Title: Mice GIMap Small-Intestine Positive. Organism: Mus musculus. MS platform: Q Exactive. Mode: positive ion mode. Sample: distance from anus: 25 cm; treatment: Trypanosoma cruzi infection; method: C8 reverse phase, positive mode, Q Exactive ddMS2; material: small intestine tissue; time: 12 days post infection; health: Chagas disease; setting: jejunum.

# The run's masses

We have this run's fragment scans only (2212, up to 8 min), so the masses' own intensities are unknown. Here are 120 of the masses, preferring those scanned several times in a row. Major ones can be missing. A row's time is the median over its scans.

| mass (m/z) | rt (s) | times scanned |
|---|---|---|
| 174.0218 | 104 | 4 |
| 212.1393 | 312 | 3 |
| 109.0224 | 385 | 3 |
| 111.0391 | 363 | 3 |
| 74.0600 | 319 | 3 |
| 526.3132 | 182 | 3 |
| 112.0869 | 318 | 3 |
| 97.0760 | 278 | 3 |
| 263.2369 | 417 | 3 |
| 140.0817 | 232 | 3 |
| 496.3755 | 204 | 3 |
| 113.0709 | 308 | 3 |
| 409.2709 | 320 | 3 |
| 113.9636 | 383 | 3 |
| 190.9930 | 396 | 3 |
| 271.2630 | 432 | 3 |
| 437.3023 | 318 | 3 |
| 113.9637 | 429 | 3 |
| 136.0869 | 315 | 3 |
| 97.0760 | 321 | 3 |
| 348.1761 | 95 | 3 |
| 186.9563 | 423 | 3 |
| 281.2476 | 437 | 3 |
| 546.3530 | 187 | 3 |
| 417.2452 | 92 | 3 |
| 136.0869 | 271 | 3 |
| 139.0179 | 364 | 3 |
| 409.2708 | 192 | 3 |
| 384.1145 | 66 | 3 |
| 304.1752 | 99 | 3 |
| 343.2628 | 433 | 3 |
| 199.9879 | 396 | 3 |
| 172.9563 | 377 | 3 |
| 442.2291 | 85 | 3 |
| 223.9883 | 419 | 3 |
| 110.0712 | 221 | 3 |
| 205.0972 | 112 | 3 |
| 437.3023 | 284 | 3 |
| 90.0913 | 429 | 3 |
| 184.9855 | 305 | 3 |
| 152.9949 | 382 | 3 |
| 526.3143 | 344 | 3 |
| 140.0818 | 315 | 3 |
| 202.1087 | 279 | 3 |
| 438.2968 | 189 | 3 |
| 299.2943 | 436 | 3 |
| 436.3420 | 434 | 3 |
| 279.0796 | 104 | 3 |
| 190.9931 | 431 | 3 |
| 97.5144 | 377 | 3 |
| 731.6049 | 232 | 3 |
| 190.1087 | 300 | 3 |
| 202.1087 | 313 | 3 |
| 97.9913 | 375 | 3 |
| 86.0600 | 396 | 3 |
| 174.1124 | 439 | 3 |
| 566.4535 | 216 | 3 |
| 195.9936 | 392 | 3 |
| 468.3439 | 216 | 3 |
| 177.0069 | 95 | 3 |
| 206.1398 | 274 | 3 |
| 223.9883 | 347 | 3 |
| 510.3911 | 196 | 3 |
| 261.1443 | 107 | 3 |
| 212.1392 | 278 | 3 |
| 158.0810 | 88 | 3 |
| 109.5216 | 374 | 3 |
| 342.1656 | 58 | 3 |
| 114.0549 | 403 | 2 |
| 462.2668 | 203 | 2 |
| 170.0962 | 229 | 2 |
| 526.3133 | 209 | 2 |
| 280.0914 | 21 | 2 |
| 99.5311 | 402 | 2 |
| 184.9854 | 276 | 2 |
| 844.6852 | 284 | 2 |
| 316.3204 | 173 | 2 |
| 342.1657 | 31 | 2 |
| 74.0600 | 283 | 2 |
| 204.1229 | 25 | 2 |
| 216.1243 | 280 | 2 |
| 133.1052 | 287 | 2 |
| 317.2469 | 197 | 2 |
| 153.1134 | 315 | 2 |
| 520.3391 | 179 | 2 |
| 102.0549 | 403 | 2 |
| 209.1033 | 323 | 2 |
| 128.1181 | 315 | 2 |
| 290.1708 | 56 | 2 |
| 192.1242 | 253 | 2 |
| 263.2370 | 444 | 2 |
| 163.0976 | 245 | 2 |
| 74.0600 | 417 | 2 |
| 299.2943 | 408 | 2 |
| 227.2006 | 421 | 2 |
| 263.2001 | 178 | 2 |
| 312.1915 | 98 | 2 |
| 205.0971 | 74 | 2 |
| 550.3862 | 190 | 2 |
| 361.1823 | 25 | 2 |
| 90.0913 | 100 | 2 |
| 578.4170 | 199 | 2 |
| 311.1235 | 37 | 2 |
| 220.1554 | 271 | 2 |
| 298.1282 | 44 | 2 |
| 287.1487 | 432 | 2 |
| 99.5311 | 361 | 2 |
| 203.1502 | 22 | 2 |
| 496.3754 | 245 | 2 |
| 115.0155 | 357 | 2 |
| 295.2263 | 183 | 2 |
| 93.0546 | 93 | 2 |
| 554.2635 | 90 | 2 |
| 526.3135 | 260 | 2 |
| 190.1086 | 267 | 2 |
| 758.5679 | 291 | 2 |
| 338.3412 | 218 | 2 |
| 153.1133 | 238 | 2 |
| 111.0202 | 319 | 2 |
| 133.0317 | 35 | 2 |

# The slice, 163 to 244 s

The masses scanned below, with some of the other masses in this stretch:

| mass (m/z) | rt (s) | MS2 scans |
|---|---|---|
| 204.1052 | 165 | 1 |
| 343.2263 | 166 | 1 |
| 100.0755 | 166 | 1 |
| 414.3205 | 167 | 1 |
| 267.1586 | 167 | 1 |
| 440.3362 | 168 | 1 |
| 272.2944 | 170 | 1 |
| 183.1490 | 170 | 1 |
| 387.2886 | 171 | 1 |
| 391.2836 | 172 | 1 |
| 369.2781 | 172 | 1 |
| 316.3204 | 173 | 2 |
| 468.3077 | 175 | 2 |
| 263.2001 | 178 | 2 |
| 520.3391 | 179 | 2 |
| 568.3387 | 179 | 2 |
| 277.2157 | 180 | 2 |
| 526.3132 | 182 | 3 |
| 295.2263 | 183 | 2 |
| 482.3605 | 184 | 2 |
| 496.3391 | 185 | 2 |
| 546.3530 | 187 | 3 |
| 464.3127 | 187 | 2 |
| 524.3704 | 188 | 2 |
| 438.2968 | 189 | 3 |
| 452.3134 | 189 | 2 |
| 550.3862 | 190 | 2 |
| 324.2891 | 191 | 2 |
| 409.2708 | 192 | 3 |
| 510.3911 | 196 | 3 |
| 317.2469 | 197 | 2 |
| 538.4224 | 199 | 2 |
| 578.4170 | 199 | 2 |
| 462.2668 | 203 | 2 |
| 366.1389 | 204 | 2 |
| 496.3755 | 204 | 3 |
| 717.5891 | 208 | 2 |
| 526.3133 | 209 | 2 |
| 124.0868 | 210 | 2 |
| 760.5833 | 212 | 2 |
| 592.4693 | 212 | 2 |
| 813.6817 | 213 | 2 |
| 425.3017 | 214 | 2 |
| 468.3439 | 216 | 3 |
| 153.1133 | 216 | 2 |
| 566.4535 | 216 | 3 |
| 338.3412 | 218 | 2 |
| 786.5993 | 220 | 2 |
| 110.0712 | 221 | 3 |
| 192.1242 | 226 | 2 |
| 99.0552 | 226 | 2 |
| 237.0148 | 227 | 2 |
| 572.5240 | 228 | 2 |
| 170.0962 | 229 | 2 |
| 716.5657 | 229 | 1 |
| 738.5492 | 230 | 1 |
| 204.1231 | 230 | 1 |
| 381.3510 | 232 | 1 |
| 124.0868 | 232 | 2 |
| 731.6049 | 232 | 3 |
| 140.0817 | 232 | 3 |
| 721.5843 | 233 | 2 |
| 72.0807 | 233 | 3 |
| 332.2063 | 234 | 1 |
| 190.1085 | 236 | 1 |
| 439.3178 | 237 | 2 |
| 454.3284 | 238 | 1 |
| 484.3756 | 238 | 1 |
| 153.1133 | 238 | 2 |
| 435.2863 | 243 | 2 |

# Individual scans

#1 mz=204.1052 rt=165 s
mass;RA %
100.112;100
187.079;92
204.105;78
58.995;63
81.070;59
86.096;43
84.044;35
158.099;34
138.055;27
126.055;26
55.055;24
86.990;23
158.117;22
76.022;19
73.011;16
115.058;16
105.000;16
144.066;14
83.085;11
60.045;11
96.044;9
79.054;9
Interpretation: Likely formula C9H17NO2S ([M+H]+, ion C9H18NO2S+). Likely class: Carboxylic acids and derivatives.
Possible structures for C9H17NO2S [M+H]+ (probability): 2-pentyl-1,3-thiazolidine-4-carboxylic acid, CCCCCC1NC(C(=O)O)CS1 0.37; 2-pentan-2-yl-1,3-thiazolidine-4-carboxylic acid, CCCC(C)C1NC(C(=O)O)CS1 0.06; CC(C)CCC1NC(C(=O)O)CS1 (in silico) 0.03; not listed 0.54
Annotated peaks: m/z 204.105 precursor; m/z 187.079 C9H15O2S+ (loss of NH3); m/z 158.117 C8H16NO2+ (loss of CH2S); m/z 158.099 C8H16NS+ (loss of CH2O2); m/z 126.055 C6H8NO2+; m/z 115.058 C6H11S+ (loss of C3H7NO2); m/z 105.000 C3H5O2S+ (loss of C6H13N); m/z 100.112 C6H14N+; m/z 96.044 C5H6NO+; m/z 86.990 C3H3OS+; m/z 86.096 C5H12N+; m/z 84.044 C4H6NO+; m/z 83.085 C6H11+; m/z 81.070 C6H9+; m/z 79.054 C6H7+; m/z 76.022 C2H6NS+; m/z 73.011 C3H5S+; m/z 60.045 C2H6NO+; m/z 58.995 C2H3S+; m/z 55.055 C4H7+

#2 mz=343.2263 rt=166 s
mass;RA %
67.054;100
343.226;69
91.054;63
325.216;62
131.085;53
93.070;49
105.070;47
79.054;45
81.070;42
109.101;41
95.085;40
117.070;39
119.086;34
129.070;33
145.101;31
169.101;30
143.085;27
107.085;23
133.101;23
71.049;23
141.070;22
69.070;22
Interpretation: Composition C22H31O3+; not identified further.
Annotated peaks: m/z 343.226 precursor; m/z 325.216 C22H29O2+ (loss of H2O); m/z 169.101 C13H13+; m/z 145.101 C11H13+; m/z 143.085 C11H11+; m/z 141.070 C11H9+; m/z 133.101 C10H13+; m/z 131.085 C10H11+; m/z 129.070 C10H9+; m/z 119.086 C9H11+; m/z 117.070 C9H9+; m/z 109.101 C8H13+; m/z 107.085 C8H11+; m/z 105.070 C8H9+; m/z 95.085 C7H11+; m/z 93.070 C7H9+; m/z 91.054 C7H7+; m/z 81.070 C6H9+; m/z 79.054 C6H7+; m/z 71.049 C4H7O+; m/z 69.070 C5H9+; m/z 67.054 C5H7+

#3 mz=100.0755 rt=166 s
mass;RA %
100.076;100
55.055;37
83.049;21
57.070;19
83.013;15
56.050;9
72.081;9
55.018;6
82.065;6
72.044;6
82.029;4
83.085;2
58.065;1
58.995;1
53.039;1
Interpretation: Composition C5H10NO+; not identified further.
Annotated peaks: m/z 100.076 precursor; m/z 83.049 C5H7O+ (loss of NH3); m/z 82.065 C5H8N+ (loss of H2O); m/z 72.081 C4H10N+ (loss of CO); m/z 72.044 C3H6NO+ (loss of C2H4); m/z 57.070 C4H9+ (loss of HNCO); m/z 56.050 C3H6N+ (loss of C2H4O); m/z 55.055 C4H7+ (loss of CH3NO); m/z 55.018 C3H3O+ (loss of C2H7N)

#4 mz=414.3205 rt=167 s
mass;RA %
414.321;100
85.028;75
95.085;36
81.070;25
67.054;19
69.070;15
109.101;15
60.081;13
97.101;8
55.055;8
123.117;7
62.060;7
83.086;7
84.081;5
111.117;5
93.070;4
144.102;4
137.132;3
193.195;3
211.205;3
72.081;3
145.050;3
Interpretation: Fragments are those of a acylcarnitine. Mass fits CAR 16:1;O, C23H43NO5, as [M+H]+.
Annotated peaks: m/z 414.321 precursor; m/z 193.195 C14H25+; m/z 144.102 C7H14NO2+; m/z 137.132 C10H17+; m/z 123.117 C9H15+; m/z 111.117 C8H15+; m/z 109.101 C8H13+; m/z 97.101 C7H13+; m/z 95.085 C7H11+; m/z 93.070 C7H9+; m/z 85.028 C4H5O2+; m/z 84.081 C5H10N+; m/z 83.086 C6H11+; m/z 81.070 C6H9+; m/z 69.070 C5H9+; m/z 67.054 C5H7+; m/z 62.060 C2H8NO+; m/z 60.081 C3H10N+; m/z 55.055 C4H7+

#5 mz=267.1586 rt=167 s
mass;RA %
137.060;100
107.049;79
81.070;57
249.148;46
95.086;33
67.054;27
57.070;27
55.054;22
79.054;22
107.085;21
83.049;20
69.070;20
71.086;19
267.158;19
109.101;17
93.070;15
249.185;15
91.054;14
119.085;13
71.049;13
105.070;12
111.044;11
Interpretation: Composition C15H23O4+; not identified further.
Annotated peaks: m/z 267.158 precursor; m/z 249.148 C15H21O3+ (loss of H2O); m/z 137.060 C8H9O2+; m/z 119.085 C9H11+; m/z 111.044 C6H7O2+; m/z 109.101 C8H13+; m/z 107.085 C8H11+; m/z 107.049 C7H7O+; m/z 105.070 C8H9+; m/z 95.086 C7H11+; m/z 93.070 C7H9+; m/z 91.054 C7H7+; m/z 83.049 C5H7O+; m/z 81.070 C6H9+; m/z 79.054 C6H7+; m/z 71.086 C5H11+; m/z 71.049 C4H7O+; m/z 69.070 C5H9+; m/z 67.054 C5H7+; m/z 57.070 C4H9+; m/z 55.054 C4H7+

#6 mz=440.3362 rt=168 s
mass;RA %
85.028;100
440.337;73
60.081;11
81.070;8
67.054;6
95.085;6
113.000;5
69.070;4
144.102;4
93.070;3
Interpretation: Fragments are those of a acylcarnitine. Mass fits CAR 18:2;O, C25H45NO5, as [M+H]+. The places of the oxygens and of any double bond are not determined.
Annotated peaks: m/z 440.337 precursor; m/z 144.102 C7H14NO2+; m/z 95.085 C7H11+; m/z 85.028 C4H5O2+; m/z 81.070 C6H9+; m/z 69.070 C5H9+; m/z 67.054 C5H7+; m/z 60.081 C3H10N+

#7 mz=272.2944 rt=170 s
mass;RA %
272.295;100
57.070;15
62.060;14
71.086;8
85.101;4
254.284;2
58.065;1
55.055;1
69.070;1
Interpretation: Likely formula C17H37NO ([M+H]+, ion C17H38NO+).
Possible structures for C17H37NO [M+H]+ (probability): CCCCCCCCCCCCCC(C)NCCO (in silico) 0.12; 2-pentadecoxyethanamine, CCCCCCCCCCCCCCCOCCN 0.10; not listed 0.78
Annotated peaks: m/z 272.295 precursor; m/z 254.284 C17H36N+ (loss of H2O); m/z 85.101 C6H13+; m/z 71.086 C5H11+; m/z 62.060 C2H8NO+; m/z 58.065 C3H8N+; m/z 57.070 C4H9+; m/z 55.055 C4H7+

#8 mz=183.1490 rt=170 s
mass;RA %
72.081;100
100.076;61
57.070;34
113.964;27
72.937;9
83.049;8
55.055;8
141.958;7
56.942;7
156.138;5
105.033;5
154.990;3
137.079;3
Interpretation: Composition C10H19N2O+; not identified further.
Annotated peaks: m/z 156.138 C9H18NO+ (loss of HCN); m/z 100.076 C5H10NO+ (loss of C5H9N); m/z 83.049 C5H7O+; m/z 72.081 C4H10N+; m/z 57.070 C4H9+; m/z 55.055 C4H7+

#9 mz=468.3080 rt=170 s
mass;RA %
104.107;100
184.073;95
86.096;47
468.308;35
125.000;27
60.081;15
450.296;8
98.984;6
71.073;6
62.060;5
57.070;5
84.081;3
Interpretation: Level 3: LPC 14:0 | C22H46NO7P | [M+H]+.
Annotated peaks: m/z 468.308 precursor; m/z 450.296 C22H45NO6P+ (loss of H2O); m/z 184.073 C5H15NO4P+; m/z 125.000 C2H6O4P+; m/z 104.107 C5H14NO+; m/z 98.984 H4O4P+; m/z 86.096 C5H12N+; m/z 62.060 C2H8NO+; m/z 60.081 C3H10N+; m/z 57.070 C4H9+

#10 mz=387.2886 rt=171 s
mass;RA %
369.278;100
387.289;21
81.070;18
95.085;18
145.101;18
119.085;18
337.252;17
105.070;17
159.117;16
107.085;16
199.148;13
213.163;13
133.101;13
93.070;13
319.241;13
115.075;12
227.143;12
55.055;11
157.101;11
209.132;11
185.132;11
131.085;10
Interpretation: C25H42O5, seen as [M+H-2H2O]+; assigned to Cholic Acid, Methyl Ester, COC(=O)CCC(C)C1CCC2C3C(O)CC4CC(O)CCC4(C)C3CC(O)C12C. Likely class: Steroids and steroid derivatives.
Possible structures for C25H42O5 [M+H-2H2O]+ (probability): Cholic Acid, Methyl Ester, COC(=O)CCC(C)C1CCC2C3C(O)CC4CC(O)CCC4(C)C3CC(O)C12C 0.94; not listed 0.06
Annotated peaks: m/z 387.289 precursor; m/z 369.278 C25H37O2+ (loss of H2O); m/z 337.252 C24H33O+; m/z 319.241 C24H31+; m/z 227.143 C16H19O+; m/z 213.163 C16H21+; m/z 209.132 C16H17+; m/z 199.148 C15H19+; m/z 185.132 C14H17+; m/z 159.117 C12H15+; m/z 157.101 C12H13+; m/z 145.101 C11H13+; m/z 133.101 C10H13+; m/z 131.085 C10H11+; m/z 119.085 C9H11+; m/z 115.075 C6H11O2+ from *C(C)CCC(=O)OC; m/z 107.085 C8H11+; m/z 105.070 C8H9+; m/z 95.085 C7H11+; m/z 93.070 C7H9+; m/z 81.070 C6H9+; m/z 55.055 C4H7+

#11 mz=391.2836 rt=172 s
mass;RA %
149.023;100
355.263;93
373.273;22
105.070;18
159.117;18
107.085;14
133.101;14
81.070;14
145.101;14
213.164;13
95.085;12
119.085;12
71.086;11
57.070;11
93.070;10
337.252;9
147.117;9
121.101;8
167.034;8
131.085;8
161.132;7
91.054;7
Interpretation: Composition C24H39O4+; not identified further. Likely class: Steroids and steroid derivatives.
Annotated peaks: m/z 373.273 C24H37O3+ (loss of H2O); m/z 355.263 C24H35O2+ (loss of 2 H2O); m/z 337.252 C24H33O+ (loss of 3 H2O); m/z 213.164 C16H21+; m/z 167.034 C8H7O4+; m/z 161.132 C12H17+; m/z 159.117 C12H15+; m/z 149.023 C8H5O3+; m/z 147.117 C11H15+; m/z 145.101 C11H13+; m/z 133.101 C10H13+; m/z 131.085 C10H11+; m/z 121.101 C9H13+; m/z 119.085 C9H11+; m/z 107.085 C8H11+; m/z 105.070 C8H9+; m/z 95.085 C7H11+; m/z 93.070 C7H9+; m/z 91.054 C7H7+; m/z 81.070 C6H9+; m/z 71.086 C5H11+; m/z 57.070 C4H9+

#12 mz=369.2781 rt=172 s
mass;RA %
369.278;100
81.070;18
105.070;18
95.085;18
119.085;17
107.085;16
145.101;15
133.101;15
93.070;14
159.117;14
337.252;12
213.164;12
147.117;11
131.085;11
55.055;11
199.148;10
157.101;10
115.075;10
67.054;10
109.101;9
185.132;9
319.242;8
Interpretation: Composition C25H37O2+; not identified further. Likely class: Steroids and steroid derivatives.
Annotated peaks: m/z 369.278 precursor; m/z 337.252 C24H33O+ (loss of CH4O); m/z 319.242 C24H31+; m/z 213.164 C16H21+; m/z 199.148 C15H19+; m/z 185.132 C14H17+; m/z 159.117 C12H15+; m/z 157.101 C12H13+; m/z 147.117 C11H15+; m/z 145.101 C11H13+; m/z 133.101 C10H13+; m/z 131.085 C10H11+; m/z 119.085 C9H11+; m/z 115.075 C6H11O2+; m/z 109.101 C8H13+; m/z 107.085 C8H11+; m/z 105.070 C8H9+; m/z 95.085 C7H11+; m/z 93.070 C7H9+; m/z 81.070 C6H9+; m/z 67.054 C5H7+; m/z 55.055 C4H7+

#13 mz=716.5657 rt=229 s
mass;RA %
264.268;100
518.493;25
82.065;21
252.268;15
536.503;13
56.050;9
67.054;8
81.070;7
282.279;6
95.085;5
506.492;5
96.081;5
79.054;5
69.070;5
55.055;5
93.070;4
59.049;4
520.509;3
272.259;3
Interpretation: Probably HexCer 34:1;O3, C40H77NO9, as [M+H]+.
Annotated peaks: m/z 536.503 C34H66NO3+; m/z 518.493 C34H64NO2+; m/z 506.492 C33H64NO2+; m/z 282.279 C18H36NO+; m/z 264.268 C18H34N+; m/z 252.268 C17H34N+; m/z 96.081 C6H10N+; m/z 95.085 C7H11+; m/z 82.065 C5H8N+; m/z 81.070 C6H9+; m/z 79.054 C6H7+; m/z 69.070 C5H9+; m/z 67.054 C5H7+; m/z 56.050 C3H6N+; m/z 55.055 C4H7+

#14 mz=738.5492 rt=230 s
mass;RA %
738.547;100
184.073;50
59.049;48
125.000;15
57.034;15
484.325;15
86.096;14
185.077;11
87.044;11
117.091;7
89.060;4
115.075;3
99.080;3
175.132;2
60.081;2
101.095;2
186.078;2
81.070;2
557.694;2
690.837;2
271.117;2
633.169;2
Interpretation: Comes out with scan 13, and the two masses fit one molecule, C40H77NO9, as [M+H]+ there and [M+Na]+ here. Without that clue: Small ions: 117.091 C6H13O2+, 115.075 C6H11O2+, 99.080 C6H11O+, 89.060 C4H9O2+, 87.044 C4H7O2+, 86.096 C5H12N+, 59.049 C3H7O+, 57.034 C3H5O+. Formula candidates: C40H77NNaO9+ 0.13. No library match.

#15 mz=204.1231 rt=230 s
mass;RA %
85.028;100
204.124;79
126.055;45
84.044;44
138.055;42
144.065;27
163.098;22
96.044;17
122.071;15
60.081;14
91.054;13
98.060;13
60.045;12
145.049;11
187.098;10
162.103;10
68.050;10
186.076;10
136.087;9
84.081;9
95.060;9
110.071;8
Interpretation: Ion formula probably C10H14N5+. The call may need more than this one scan.

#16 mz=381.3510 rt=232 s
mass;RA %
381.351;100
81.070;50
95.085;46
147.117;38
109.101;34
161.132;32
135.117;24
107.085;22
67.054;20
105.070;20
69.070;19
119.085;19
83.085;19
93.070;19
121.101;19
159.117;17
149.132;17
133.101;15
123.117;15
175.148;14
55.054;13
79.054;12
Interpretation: Likely formula C28H46O ([M+H-H2O]+, ion C28H45+). Likely class: Steroids and steroid derivatives.
Possible structures for C28H46O [M+H-H2O]+ (probability): 24-Methylenecholesterol, C=C(CCC(C)C1CCC2C3CC=C4CC(O)CCC4(C)C3CCC12C)C(C)C 0.12; not listed 0.88
Annotated peaks: m/z 381.351 precursor; m/z 175.148 C13H19+; m/z 161.132 C12H17+; m/z 159.117 C12H15+; m/z 149.132 C11H17+; m/z 147.117 C11H15+; m/z 135.117 C10H15+; m/z 133.101 C10H13+; m/z 123.117 C9H15+; m/z 121.101 C9H13+; m/z 119.085 C9H11+; m/z 109.101 C8H13+; m/z 107.085 C8H11+; m/z 105.070 C8H9+; m/z 95.085 C7H11+; m/z 93.070 C7H9+; m/z 83.085 C6H11+; m/z 81.070 C6H9+; m/z 79.054 C6H7+; m/z 69.070 C5H9+; m/z 67.054 C5H7+; m/z 55.054 C4H7+

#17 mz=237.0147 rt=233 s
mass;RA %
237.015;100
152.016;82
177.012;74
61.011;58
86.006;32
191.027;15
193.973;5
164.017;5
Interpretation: [M+H]+ of C10H8N2OS2; best candidate, uncertain: 2-(4,5-dihydro-1,3-thiazol-2-yl)-1,3-benzothiazol-6-ol, Oc1ccc2nc(C3=NCCS3)sc2c1. Likely class: Benzothiazoles.
Possible structures for C10H8N2OS2 [M+H]+ (probability): 2-(4,5-dihydro-1,3-thiazol-2-yl)-1,3-benzothiazol-6-ol, Oc1ccc2nc(C3=NCCS3)sc2c1 0.50; 2-(4,5-dihydro-1,3-thiazol-2-yl)-1,2-benzothiazol-3-one, O=c1c2ccccc2sn1C1=NCCS1 0.04; 2-(4,5-dihydro-1,3-thiazol-2-yl)-1,3-benzothiazol-4-ol, Oc1cccc2sc(C3=NCCS3)nc12 0.04; not listed 0.42
Annotated peaks: m/z 237.015 precursor; m/z 191.027 C9H7N2OS+ (loss of CH2S); m/z 177.012 C8H5N2OS+ (loss of C2H4S); m/z 164.017 C8H6NOS+ (loss of C2H3NS); m/z 152.016 C7H6NOS+ (loss of C3H3NS); m/z 86.006 C3H4NS+; m/z 61.011 C2H5S+

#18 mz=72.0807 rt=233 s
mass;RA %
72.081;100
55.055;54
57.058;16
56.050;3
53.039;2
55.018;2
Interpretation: Composition C4H10N+; not identified further.
Annotated peaks: m/z 72.081 precursor; m/z 56.050 C3H6N+ (loss of CH4); m/z 55.055 C4H7+ (loss of NH3)

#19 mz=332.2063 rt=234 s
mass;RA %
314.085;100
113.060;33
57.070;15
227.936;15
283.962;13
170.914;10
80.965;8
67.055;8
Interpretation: Ion formula probably C16H30NO6+. This scan alone may not settle the call.

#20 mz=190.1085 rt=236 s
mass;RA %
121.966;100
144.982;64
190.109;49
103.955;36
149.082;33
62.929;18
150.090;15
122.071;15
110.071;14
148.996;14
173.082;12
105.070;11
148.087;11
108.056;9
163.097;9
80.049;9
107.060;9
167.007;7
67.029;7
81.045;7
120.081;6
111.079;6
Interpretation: Composition C9H12N5+; not identified further. This scan alone may not settle the call. Much of the strong signal is not assigned to this ion.

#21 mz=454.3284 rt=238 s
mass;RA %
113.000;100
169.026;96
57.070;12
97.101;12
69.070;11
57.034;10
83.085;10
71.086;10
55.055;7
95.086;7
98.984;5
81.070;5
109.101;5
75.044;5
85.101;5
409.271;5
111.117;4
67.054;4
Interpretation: Ion formula probably C22H49NO6P+.
Annotated peaks: m/z 409.271 C20H42O6P+ (loss of C2H7N); m/z 169.026 C4H10O5P+; m/z 113.000 CH6O4P+; m/z 111.117 C8H15+; m/z 109.101 C8H13+; m/z 98.984 H4O4P+; m/z 97.101 C7H13+; m/z 95.086 C7H11+; m/z 85.101 C6H13+; m/z 83.085 C6H11+; m/z 81.070 C6H9+; m/z 75.044 C3H7O2+; m/z 71.086 C5H11+; m/z 69.070 C5H9+; m/z 57.070 C4H9+; m/z 57.034 C3H5O+; m/z 55.055 C4H7+

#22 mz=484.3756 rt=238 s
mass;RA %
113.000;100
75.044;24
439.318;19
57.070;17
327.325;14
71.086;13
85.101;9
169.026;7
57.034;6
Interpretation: Neutral losses: C2H7N to 439.318. Small ions: 85.101 C6H13+, 75.044 C3H7O2+, 71.086 C5H11+, 57.070 C4H9+, 57.034 C3H5O+. No confident formula. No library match.

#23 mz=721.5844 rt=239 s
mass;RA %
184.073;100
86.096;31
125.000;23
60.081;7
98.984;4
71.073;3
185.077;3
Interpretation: Formula candidates: C39H82N2O7P+ 0.82. If right, neutral C39H81N2O7P, [M+H]+. If C39H82N2O7P+: assigned ions: 184.073 C5H15NO4P+, 125.000 C2H6O4P+, 86.096 C5H12N+, 60.081 C3H10N+. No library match.

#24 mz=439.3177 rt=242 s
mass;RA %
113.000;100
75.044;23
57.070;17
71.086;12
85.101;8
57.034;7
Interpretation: Tentatively mLPA(O-18:0), CCCCCCCCCCCCCCCCCCOCC(O)COP(=O)(O)OC or a related isomer (C22H47O6P, [M+H]+). Likely class: Glycerophospholipids.
Annotated peaks: m/z 113.000 CH6O4P+; m/z 85.101 C6H13+; m/z 75.044 C3H7O2+; m/z 71.086 C5H11+; m/z 57.070 C4H9+; m/z 57.034 C3H5O+

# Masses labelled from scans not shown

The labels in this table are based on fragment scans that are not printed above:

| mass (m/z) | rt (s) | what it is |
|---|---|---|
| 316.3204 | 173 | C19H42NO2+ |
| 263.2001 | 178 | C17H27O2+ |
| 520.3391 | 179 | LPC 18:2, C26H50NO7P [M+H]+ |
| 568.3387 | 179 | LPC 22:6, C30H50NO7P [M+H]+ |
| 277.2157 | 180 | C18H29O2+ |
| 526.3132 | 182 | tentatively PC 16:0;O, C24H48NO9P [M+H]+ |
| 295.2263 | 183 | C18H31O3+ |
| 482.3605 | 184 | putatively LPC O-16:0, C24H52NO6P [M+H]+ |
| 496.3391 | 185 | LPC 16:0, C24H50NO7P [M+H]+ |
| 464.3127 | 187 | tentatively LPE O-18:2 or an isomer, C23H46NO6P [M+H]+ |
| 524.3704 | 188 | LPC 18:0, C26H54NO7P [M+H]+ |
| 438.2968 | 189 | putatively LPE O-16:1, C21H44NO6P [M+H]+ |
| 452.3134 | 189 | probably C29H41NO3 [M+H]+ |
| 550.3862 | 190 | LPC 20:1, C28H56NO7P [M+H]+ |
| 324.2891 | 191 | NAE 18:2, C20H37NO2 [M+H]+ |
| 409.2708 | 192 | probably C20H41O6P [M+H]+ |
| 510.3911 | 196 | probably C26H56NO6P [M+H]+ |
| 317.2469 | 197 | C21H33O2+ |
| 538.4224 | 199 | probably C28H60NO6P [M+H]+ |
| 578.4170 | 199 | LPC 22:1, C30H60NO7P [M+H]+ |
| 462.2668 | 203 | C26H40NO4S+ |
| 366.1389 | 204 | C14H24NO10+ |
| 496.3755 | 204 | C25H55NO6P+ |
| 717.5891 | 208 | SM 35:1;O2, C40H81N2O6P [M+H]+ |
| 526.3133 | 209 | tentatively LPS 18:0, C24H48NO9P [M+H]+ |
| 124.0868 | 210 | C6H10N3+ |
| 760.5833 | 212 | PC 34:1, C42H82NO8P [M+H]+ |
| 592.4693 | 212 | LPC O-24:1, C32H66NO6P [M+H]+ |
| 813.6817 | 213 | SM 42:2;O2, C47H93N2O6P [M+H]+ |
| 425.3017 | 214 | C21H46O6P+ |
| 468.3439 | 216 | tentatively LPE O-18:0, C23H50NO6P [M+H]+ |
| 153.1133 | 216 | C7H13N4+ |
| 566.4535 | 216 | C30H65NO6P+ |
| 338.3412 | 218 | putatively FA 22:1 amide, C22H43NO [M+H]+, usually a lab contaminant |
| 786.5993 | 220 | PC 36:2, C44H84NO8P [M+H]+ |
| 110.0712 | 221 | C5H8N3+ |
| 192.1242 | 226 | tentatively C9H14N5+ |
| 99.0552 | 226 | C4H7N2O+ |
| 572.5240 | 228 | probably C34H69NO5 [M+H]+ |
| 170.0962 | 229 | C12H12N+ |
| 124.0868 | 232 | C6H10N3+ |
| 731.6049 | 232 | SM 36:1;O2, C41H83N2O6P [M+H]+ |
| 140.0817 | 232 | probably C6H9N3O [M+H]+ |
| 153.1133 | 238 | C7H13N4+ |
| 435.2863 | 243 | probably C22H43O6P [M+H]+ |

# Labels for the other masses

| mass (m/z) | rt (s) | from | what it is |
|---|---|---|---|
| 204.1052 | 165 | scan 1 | probably C9H17NO2S [M+H]+ |
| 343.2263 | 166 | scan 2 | C22H31O3+ |
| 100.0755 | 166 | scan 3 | C5H10NO+ |
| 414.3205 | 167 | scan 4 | CAR 16:1;O, C23H43NO5 [M+H]+ |
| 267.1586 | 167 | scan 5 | C15H23O4+ |
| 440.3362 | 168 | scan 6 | CAR 18:2;O, C25H45NO5 [M+H]+ |
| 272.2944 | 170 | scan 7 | probably C17H37NO [M+H]+ |
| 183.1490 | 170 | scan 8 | C10H19N2O+ |
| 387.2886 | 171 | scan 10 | Cholic Acid, Methyl Ester, C25H42O5 [M+H-2H2O]+ |
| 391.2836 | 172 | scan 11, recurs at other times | C24H39O4+ (perhaps background, or a peak's tail) |
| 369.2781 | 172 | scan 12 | C25H37O2+ |
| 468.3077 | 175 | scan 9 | LPC 14:0, C22H46NO7P [M+H]+ |
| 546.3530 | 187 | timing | probably [M+Na]+ of the molecule that gives 524.3704 (LPC 18:0) |
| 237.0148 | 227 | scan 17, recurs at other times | tentatively 2-(4,5-dihydro-1,3-thiazol-2-yl)-1,3-benzothiazol-6-ol, C10H8N2OS2 [M+H]+ (perhaps background, or a peak's tail) |
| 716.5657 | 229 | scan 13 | likely HexCer 34:1;O3, C40H77NO9 [M+H]+ |
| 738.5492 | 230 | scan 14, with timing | probably [M+Na]+ of the molecule that gives 716.5657 (likely HexCer 34:1;O3) |
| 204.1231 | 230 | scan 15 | tentatively C10H14N5+ |
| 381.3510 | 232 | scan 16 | probably C28H46O [M+H-H2O]+ |
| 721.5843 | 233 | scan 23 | unknown |
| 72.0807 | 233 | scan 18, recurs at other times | C4H10N+ (perhaps background, or a peak's tail) |
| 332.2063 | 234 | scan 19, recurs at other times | tentatively C16H30NO6+ (perhaps background, or a peak's tail) |
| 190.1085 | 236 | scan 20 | probably C9H12N5+ (the spectrum may be mixed) |
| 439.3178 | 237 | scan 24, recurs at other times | tentatively mLPA(O-18:0) or an isomer, C22H47O6P [M+H]+ (perhaps background, or a peak's tail) |
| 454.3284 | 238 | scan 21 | tentatively C22H49NO6P+ |
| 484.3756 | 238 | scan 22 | unknown |

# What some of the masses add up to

- At 188 s, 2 masses probably come from one molecule, LPC 18:0 (C26H54NO7P): 524.3704 [M+H]+ and 546.3530 [M+Na]+.
- At 229 s, 2 masses probably come from one molecule, likely HexCer 34:1;O3 (C40H77NO9): 716.5657 [M+H]+ and 738.5492 [M+Na]+.